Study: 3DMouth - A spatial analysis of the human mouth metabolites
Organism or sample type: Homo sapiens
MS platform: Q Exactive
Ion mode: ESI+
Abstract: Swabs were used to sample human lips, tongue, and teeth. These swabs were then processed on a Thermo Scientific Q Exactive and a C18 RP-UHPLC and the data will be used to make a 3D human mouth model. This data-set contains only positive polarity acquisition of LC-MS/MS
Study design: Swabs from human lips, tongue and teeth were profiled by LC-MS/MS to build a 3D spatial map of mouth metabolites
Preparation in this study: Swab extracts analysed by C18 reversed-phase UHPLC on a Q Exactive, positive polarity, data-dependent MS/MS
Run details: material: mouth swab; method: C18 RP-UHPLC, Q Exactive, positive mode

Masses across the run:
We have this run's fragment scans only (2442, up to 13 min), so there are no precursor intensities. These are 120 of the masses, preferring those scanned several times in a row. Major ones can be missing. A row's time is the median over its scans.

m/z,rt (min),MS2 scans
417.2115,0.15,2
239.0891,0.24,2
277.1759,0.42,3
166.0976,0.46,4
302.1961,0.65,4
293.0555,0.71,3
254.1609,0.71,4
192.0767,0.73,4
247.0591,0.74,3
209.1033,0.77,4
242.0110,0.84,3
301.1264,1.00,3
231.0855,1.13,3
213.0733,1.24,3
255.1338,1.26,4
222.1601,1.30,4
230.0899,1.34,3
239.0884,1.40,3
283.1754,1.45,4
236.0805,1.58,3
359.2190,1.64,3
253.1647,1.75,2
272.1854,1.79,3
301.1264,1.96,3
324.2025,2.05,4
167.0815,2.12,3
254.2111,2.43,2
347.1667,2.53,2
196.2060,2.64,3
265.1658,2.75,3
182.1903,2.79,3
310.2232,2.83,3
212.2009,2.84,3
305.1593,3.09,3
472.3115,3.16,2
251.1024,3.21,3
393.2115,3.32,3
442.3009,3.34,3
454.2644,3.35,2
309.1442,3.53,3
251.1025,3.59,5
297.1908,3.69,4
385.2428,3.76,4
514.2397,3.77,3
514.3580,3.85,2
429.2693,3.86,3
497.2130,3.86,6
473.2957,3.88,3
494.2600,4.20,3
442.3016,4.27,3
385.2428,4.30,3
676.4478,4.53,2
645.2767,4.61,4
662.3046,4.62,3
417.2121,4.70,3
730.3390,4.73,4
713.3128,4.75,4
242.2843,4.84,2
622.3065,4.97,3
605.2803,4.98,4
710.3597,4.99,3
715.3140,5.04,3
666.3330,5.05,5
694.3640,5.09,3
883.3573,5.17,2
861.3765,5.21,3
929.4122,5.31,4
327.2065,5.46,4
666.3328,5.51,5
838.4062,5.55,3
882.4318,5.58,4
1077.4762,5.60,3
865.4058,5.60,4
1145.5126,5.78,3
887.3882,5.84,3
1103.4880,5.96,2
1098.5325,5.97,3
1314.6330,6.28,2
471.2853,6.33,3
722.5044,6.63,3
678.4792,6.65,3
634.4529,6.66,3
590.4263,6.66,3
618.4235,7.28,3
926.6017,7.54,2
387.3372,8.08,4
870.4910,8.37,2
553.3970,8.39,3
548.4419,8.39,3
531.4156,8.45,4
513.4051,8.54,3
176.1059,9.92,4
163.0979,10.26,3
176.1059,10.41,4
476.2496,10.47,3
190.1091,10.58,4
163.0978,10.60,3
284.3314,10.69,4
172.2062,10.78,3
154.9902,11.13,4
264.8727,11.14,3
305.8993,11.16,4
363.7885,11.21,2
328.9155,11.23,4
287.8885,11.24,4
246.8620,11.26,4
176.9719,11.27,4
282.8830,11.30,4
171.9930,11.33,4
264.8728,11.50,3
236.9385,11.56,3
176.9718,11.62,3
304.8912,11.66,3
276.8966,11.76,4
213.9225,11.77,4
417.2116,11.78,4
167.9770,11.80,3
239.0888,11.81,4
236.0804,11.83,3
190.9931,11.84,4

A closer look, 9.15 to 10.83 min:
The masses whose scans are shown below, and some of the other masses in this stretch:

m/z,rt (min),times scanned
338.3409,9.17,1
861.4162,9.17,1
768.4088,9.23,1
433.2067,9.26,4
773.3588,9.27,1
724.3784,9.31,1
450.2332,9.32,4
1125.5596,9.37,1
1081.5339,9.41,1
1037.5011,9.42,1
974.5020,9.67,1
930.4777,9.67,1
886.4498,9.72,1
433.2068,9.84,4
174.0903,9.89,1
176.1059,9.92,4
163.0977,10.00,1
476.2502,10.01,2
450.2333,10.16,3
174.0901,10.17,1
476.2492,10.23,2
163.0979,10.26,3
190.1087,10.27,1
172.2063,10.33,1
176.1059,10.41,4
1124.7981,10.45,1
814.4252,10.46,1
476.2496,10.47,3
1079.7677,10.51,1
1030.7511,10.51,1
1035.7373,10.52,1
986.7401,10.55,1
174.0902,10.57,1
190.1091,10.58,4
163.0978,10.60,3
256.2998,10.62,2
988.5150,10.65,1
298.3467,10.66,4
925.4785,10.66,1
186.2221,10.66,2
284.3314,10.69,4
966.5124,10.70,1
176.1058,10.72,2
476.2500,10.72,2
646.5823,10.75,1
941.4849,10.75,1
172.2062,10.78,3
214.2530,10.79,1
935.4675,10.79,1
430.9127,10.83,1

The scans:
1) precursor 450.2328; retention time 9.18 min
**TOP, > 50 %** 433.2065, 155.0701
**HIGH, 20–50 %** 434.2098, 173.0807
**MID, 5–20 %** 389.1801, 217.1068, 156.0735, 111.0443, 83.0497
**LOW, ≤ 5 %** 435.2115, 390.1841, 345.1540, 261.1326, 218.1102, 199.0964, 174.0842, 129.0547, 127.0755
[M+NH4]+ of C20H32O10, probably 1,4,7,14,17,20-hexaoxacyclohexacosane-8,13,21,26-tetrone, O=C1CCCCC(=O)OCCOCCOC(=O)CCCCC(=O)OCCOCCO1. Likely class: Carboxylic acids and derivatives.
Fragment ions:
  433.2065 = C20H33O10+ loss of NH3
  389.1801 = C18H29O9+ loss of C2H7NO
  111.0443 = C6H7O2+
  83.0497 = C5H7O+
Chance of each structure for C20H32O10 [M+NH4]+:
  1,4,7,14,17,20-hexaoxacyclohexacosane-8,13,21,26-tetrone, O=C1CCCCC(=O)OCCOCCOC(=O)CCCCC(=O)OCCOCCO1 (74%)
  none of these (26%)

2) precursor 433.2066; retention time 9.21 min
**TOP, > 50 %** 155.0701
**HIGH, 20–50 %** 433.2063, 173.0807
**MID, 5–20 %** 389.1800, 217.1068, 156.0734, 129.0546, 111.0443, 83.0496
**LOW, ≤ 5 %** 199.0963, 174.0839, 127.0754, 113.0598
Tentatively 1,4,7,14,17,20-hexaoxacyclohexacosane-8,13,21,26-tetrone, O=C1CCCCC(=O)OCCOCCOC(=O)CCCCC(=O)OCCOCCO1 (C20H32O10, [M+H]+). Likely class: Carboxylic acids and derivatives.
Fragment ions:
  433.2063 = precursor
  389.1800 = C18H29O9+ loss of C2H4O
  129.0546 = C6H9O3+
  127.0754 = C7H11O2+
  111.0443 = C6H7O2+
  83.0496 = C5H7O+
Chance of each structure for C20H32O10 [M+H]+:
  1,4,7,14,17,20-hexaoxacyclohexacosane-8,13,21,26-tetrone, O=C1CCCCC(=O)OCCOCCOC(=O)CCCCC(=O)OCCOCCO1 (67%)
  none of these (33%)

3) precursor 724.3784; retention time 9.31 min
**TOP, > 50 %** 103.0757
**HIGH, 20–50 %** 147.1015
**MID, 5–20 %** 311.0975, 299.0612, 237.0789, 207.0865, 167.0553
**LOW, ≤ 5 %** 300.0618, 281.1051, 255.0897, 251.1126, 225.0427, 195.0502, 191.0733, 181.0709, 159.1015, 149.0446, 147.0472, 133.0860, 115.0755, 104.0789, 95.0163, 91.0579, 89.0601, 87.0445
Tentative formulas, best first: C33H58NO16+, score 0.13; C30H62NO16S+, score 0.12. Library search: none.

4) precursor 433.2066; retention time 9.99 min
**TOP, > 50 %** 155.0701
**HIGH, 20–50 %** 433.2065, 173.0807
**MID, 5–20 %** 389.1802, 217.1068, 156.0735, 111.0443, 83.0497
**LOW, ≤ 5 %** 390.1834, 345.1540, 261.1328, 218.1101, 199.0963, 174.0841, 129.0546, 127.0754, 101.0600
Tentatively 1,4,7,14,17,20-hexaoxacyclohexacosane-8,13,21,26-tetrone, O=C1CCCCC(=O)OCCOCCOC(=O)CCCCC(=O)OCCOCCO1 (C20H32O10, [M+H]+). Likely class: Carboxylic acids and derivatives.
Fragment ions:
  433.2065 = precursor
  389.1802 = C18H29O9+ loss of C2H4O
  127.0754 = C7H11O2+
  111.0443 = C6H7O2+
  83.0497 = C5H7O+
Chance of each structure for C20H32O10 [M+H]+:
  1,4,7,14,17,20-hexaoxacyclohexacosane-8,13,21,26-tetrone, O=C1CCCCC(=O)OCCOCCOC(=O)CCCCC(=O)OCCOCCO1 (67%)
  none of these (33%)

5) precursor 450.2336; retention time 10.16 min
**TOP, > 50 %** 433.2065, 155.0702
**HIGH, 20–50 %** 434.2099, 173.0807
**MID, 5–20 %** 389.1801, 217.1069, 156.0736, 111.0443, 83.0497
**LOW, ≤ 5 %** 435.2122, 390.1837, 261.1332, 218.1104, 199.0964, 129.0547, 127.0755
[M+NH4]+ of C20H32O10, probably 1,4,7,14,17,20-hexaoxacyclohexacosane-8,13,21,26-tetrone, O=C1CCCCC(=O)OCCOCCOC(=O)CCCCC(=O)OCCOCCO1. Likely class: Carboxylic acids and derivatives.
Fragment ions:
  433.2065 = C20H33O10+ loss of NH3
  389.1801 = C18H29O9+ loss of C2H7NO
  111.0443 = C6H7O2+
  83.0497 = C5H7O+
Chance of each structure for C20H32O10 [M+NH4]+:
  1,4,7,14,17,20-hexaoxacyclohexacosane-8,13,21,26-tetrone, O=C1CCCCC(=O)OCCOCCOC(=O)CCCCC(=O)OCCOCCO1 (74%)
  none of these (26%)

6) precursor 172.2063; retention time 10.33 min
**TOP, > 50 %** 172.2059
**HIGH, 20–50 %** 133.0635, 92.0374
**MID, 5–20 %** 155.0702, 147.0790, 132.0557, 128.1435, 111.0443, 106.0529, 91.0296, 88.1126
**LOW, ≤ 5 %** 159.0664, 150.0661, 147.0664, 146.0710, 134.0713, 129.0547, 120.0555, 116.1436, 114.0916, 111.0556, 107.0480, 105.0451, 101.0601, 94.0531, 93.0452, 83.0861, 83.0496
Tentative composition C11H26N+. The call may need more than this one scan.

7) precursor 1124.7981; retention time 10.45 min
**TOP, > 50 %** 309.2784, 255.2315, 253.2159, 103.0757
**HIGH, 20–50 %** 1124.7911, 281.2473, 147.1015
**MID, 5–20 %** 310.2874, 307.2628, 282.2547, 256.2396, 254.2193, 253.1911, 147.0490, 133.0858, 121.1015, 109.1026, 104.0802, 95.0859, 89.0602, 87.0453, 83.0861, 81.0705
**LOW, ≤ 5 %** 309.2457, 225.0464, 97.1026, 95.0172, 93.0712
Low-mass fragments fit 109.1026 C8H13+, 89.0602 C4H9O2+, 87.0453 C4H7O2+, 83.0861 C6H11+. No confident formula. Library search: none.

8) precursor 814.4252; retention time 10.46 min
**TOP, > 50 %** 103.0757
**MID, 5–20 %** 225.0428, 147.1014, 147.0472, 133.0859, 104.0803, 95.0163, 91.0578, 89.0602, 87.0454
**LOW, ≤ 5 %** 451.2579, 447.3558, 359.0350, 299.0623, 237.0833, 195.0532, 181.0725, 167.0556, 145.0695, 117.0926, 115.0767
Low-mass fragments fit 89.0602 C4H9O2+, 87.0454 C4H7O2+. No confident formula. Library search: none.

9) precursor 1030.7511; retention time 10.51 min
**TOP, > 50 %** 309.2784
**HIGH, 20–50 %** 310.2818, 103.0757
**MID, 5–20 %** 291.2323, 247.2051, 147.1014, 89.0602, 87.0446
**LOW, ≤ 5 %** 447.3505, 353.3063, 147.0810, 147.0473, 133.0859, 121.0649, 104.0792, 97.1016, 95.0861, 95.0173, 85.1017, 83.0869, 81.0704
Low-mass fragments fit 89.0602 C4H9O2+, 87.0446 C4H7O2+. No confident formula. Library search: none.

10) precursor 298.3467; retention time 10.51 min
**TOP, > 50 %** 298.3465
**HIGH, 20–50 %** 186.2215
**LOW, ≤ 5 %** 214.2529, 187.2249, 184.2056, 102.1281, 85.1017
Composition C20H44N+; not identified further. Likely class: Organonitrogen compounds.
Fragment ions:
  298.3465 = precursor
  186.2215 = C12H28N+
  102.1281 = C6H16N+

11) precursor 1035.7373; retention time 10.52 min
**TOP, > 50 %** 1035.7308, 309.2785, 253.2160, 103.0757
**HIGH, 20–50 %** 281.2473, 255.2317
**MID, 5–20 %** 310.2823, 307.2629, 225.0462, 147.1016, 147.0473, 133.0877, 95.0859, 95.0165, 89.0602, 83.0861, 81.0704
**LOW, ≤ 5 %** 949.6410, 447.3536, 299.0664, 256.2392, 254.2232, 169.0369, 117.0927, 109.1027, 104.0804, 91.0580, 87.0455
Low-mass fragments fit 89.0602 C4H9O2+, 83.0861 C6H11+. No confident formula. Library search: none.

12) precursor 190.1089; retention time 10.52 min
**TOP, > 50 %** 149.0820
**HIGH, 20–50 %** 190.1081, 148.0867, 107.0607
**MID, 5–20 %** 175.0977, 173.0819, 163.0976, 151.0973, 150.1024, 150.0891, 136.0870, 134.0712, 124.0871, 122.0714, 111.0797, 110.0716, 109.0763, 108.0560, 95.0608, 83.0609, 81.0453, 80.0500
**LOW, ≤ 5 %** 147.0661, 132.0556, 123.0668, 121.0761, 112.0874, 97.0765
Composition C9H12N5+; not identified further.
Fragment ions:
  190.1081 = precursor
  163.0976 = C8H11N4+ loss of HCN
  151.0973 = C7H11N4+ loss of C2HN
  150.1024 = C8H12N3+ loss of CN2
  149.0820 = C7H9N4+ loss of C2H3N
  148.0867 = C8H10N3+ loss of CH2N2
  147.0661 = C7H7N4+ loss of C2H5N
  136.0870 = C7H10N3+ loss of C2H2N2
  134.0712 = C7H8N3+ loss of C2H4N2
  132.0556 = C7H6N3+ loss of C2H6N2
  124.0871 = C6H10N3+ loss of C3H2N2
  122.0714 = C6H8N3+ loss of C3H4N2
  112.0874 = C5H10N3+ loss of C4H2N2
  110.0716 = C5H8N3+ loss of C4H4N2
  109.0763 = C6H9N2+ loss of C3H3N3
  108.0560 = C5H6N3+ loss of C4H6N2
  107.0607 = C6H7N2+ loss of C3H5N3
  97.0765 = C5H9N2+ loss of C4H3N3
  95.0608 = C5H7N2+ loss of C4H5N3
  83.0609 = C4H7N2+
  81.0453 = C4H5N2+
  80.0500 = C5H6N+

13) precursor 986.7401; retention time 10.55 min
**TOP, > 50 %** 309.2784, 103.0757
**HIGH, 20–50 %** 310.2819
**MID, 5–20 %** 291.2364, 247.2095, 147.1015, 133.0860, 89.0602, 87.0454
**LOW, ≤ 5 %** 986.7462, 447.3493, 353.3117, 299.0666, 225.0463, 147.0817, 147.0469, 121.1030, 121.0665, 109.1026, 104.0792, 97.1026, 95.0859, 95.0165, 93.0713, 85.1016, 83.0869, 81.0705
Low-mass fragments fit 89.0602 C4H9O2+, 87.0454 C4H7O2+. No confident formula. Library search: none.

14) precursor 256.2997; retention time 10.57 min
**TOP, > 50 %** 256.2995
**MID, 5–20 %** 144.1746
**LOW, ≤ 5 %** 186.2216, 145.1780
Composition C17H38N+; not identified further. Likely class: Organonitrogen compounds.
Fragment ions:
  256.2995 = precursor
  186.2216 = C12H28N+ loss of C5H10
  144.1746 = C9H22N+

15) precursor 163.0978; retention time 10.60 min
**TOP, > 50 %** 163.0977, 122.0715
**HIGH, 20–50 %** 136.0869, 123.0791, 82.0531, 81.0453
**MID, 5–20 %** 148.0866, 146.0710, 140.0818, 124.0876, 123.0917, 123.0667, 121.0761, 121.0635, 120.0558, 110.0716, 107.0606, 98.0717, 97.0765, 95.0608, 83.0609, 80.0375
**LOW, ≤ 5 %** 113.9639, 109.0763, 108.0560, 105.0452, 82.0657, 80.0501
Composition C8H11N4+; not identified further.
Fragment ions:
  163.0977 = precursor
  146.0710 = C8H8N3+ loss of NH3
  136.0869 = C7H10N3+ loss of HCN
  124.0876 = C6H10N3+ loss of C2HN
  123.0917 = C7H11N2+ loss of CN2
  123.0667 = C5H7N4+ loss of C3H4
  122.0715 = C6H8N3+ loss of C2H3N
  121.0761 = C7H9N2+ loss of CH2N2
  120.0558 = C6H6N3+ loss of C2H5N
  110.0716 = C5H8N3+ loss of C3H3N
  109.0763 = C6H9N2+ loss of C2H2N2
  107.0606 = C6H7N2+ loss of C2H4N2
  98.0717 = C4H8N3+ loss of C4H3N
  97.0765 = C5H9N2+ loss of C3H2N2
  95.0608 = C5H7N2+ loss of C3H4N2
  83.0609 = C4H7N2+ loss of C4H4N2
  82.0657 = C5H8N+ loss of C3H3N3
  81.0453 = C4H5N2+ loss of C4H6N2

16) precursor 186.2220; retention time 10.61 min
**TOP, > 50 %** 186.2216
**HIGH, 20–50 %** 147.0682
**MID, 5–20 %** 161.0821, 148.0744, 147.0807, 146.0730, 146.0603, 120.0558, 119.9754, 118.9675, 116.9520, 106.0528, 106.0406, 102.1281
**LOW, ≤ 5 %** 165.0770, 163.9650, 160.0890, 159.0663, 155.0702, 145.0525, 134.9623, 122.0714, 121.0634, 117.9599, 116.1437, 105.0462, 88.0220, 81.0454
Tentative composition C12H28N+. Possibly formed in the source.

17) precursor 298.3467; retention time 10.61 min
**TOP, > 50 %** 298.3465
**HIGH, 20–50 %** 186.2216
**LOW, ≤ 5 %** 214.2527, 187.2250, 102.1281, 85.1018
Composition C20H44N+; not identified further. Likely class: Organonitrogen compounds.
Fragment ions:
  298.3465 = precursor
  186.2216 = C12H28N+
  102.1281 = C6H16N+

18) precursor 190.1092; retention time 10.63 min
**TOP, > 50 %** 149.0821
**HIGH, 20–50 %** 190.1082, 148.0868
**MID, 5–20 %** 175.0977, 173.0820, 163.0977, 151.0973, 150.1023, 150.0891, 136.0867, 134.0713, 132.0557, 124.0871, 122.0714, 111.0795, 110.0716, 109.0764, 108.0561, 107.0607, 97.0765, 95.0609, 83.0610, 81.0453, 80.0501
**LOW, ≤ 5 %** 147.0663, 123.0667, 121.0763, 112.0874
Composition C9H12N5+; not identified further.
Fragment ions:
  190.1082 = precursor
  163.0977 = C8H11N4+ loss of HCN
  151.0973 = C7H11N4+ loss of C2HN
  150.1023 = C8H12N3+ loss of CN2
  149.0821 = C7H9N4+ loss of C2H3N
  148.0868 = C8H10N3+ loss of CH2N2
  136.0867 = C7H10N3+ loss of C2H2N2
  134.0713 = C7H8N3+ loss of C2H4N2
  132.0557 = C7H6N3+ loss of C2H6N2
  124.0871 = C6H10N3+ loss of C3H2N2
  122.0714 = C6H8N3+ loss of C3H4N2
  112.0874 = C5H10N3+ loss of C4H2N2
  110.0716 = C5H8N3+ loss of C4H4N2
  109.0764 = C6H9N2+ loss of C3H3N3
  108.0561 = C5H6N3+ loss of C4H6N2
  107.0607 = C6H7N2+ loss of C3H5N3
  97.0765 = C5H9N2+ loss of C4H3N3
  95.0609 = C5H7N2+ loss of C4H5N3
  83.0610 = C4H7N2+
  81.0453 = C4H5N2+
  80.0501 = C5H6N+

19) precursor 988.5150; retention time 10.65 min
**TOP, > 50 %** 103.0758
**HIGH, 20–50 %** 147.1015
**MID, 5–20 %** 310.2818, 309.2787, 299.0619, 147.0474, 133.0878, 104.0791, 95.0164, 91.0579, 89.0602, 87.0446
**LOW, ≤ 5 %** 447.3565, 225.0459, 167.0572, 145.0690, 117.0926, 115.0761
Low-mass fragments fit 89.0602 C4H9O2+, 87.0446 C4H7O2+. No confident formula. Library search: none.

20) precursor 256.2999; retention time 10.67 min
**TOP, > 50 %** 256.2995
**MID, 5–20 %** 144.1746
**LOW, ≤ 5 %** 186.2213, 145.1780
Composition C17H38N+; not identified further. Likely class: Organonitrogen compounds.
Fragment ions:
  256.2995 = precursor
  186.2213 = C12H28N+ loss of C5H10
  144.1746 = C9H22N+

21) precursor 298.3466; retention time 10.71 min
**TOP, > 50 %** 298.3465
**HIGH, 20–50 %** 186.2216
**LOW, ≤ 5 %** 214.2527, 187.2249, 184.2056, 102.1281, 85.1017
Composition C20H44N+; not identified further. Likely class: Organonitrogen compounds.
Fragment ions:
  298.3465 = precursor
  186.2216 = C12H28N+
  102.1281 = C6H16N+

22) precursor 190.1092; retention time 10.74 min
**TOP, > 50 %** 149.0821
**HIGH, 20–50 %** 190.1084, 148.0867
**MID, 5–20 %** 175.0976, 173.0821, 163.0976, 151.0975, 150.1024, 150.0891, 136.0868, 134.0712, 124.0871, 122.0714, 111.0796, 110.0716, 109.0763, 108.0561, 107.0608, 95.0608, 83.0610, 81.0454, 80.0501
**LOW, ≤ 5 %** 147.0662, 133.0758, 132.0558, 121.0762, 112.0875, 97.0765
Composition C9H12N5+; not identified further.
Fragment ions:
  190.1084 = precursor
  163.0976 = C8H11N4+ loss of HCN
  151.0975 = C7H11N4+ loss of C2HN
  150.1024 = C8H12N3+ loss of CN2
  149.0821 = C7H9N4+ loss of C2H3N
  148.0867 = C8H10N3+ loss of CH2N2
  147.0662 = C7H7N4+ loss of C2H5N
  136.0868 = C7H10N3+ loss of C2H2N2
  134.0712 = C7H8N3+ loss of C2H4N2
  132.0558 = C7H6N3+ loss of C2H6N2
  124.0871 = C6H10N3+ loss of C3H2N2
  122.0714 = C6H8N3+ loss of C3H4N2
  121.0762 = C7H9N2+ loss of C2H3N3
  112.0875 = C5H10N3+ loss of C4H2N2
  110.0716 = C5H8N3+ loss of C4H4N2
  109.0763 = C6H9N2+ loss of C3H3N3
  108.0561 = C5H6N3+ loss of C4H6N2
  107.0608 = C6H7N2+ loss of C3H5N3
  97.0765 = C5H9N2+ loss of C4H3N3
  95.0608 = C5H7N2+ loss of C4H5N3
  83.0610 = C4H7N2+
  81.0454 = C4H5N2+
  80.0501 = C5H6N+

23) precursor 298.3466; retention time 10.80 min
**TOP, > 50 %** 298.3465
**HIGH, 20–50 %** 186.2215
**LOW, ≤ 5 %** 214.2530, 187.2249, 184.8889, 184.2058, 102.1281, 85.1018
Composition C20H44N+; not identified further. Likely class: Organonitrogen compounds.
Fragment ions:
  298.3465 = precursor
  186.2215 = C12H28N+
  102.1281 = C6H16N+

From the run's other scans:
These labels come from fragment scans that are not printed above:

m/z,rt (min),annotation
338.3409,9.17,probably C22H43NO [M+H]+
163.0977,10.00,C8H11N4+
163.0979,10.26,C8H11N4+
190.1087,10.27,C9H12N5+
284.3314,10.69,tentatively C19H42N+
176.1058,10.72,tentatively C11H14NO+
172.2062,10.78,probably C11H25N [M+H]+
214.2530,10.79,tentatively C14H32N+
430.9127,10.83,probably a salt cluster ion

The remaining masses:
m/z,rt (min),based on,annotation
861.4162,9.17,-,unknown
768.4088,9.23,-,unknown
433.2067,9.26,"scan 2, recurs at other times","tentatively 1,4,7,14,17,20-hexaoxacyclohexacosane-8,13,21,26-tetrone, C20H32O10 [M+H]+, usually a lab contaminant (perhaps background, or a peak's tail)"
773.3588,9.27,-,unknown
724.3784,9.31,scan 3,unknown
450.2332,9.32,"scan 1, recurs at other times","likely 1,4,7,14,17,20-hexaoxacyclohexacosane-8,13,21,26-tetrone, C20H32O10 [M+NH4]+, usually a lab contaminant (perhaps background, or a peak's tail)"
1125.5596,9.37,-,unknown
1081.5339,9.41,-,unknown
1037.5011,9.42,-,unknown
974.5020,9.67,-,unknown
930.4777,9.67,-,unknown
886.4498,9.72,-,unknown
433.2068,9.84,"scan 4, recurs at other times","tentatively 1,4,7,14,17,20-hexaoxacyclohexacosane-8,13,21,26-tetrone, C20H32O10 [M+H]+, usually a lab contaminant (perhaps background, or a peak's tail)"
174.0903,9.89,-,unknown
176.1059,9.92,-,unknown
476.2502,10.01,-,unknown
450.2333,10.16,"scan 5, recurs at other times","likely 1,4,7,14,17,20-hexaoxacyclohexacosane-8,13,21,26-tetrone, C20H32O10 [M+NH4]+, usually a lab contaminant (perhaps background, or a peak's tail)"
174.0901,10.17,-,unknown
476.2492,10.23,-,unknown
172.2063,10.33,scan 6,tentatively C11H26N+
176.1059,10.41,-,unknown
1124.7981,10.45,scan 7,unknown
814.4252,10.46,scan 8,unknown
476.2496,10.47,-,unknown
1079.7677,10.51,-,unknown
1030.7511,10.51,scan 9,unknown
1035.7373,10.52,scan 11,unknown
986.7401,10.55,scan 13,unknown
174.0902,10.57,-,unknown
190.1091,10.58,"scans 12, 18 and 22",C9H12N5+
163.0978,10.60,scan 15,C8H11N4+
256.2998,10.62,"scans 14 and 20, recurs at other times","C17H38N+ (perhaps background, or a peak's tail)"
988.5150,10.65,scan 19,unknown
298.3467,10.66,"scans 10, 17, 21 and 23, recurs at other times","C20H44N+ (perhaps background, or a peak's tail)"
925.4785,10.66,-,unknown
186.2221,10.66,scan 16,tentatively C12H28N+
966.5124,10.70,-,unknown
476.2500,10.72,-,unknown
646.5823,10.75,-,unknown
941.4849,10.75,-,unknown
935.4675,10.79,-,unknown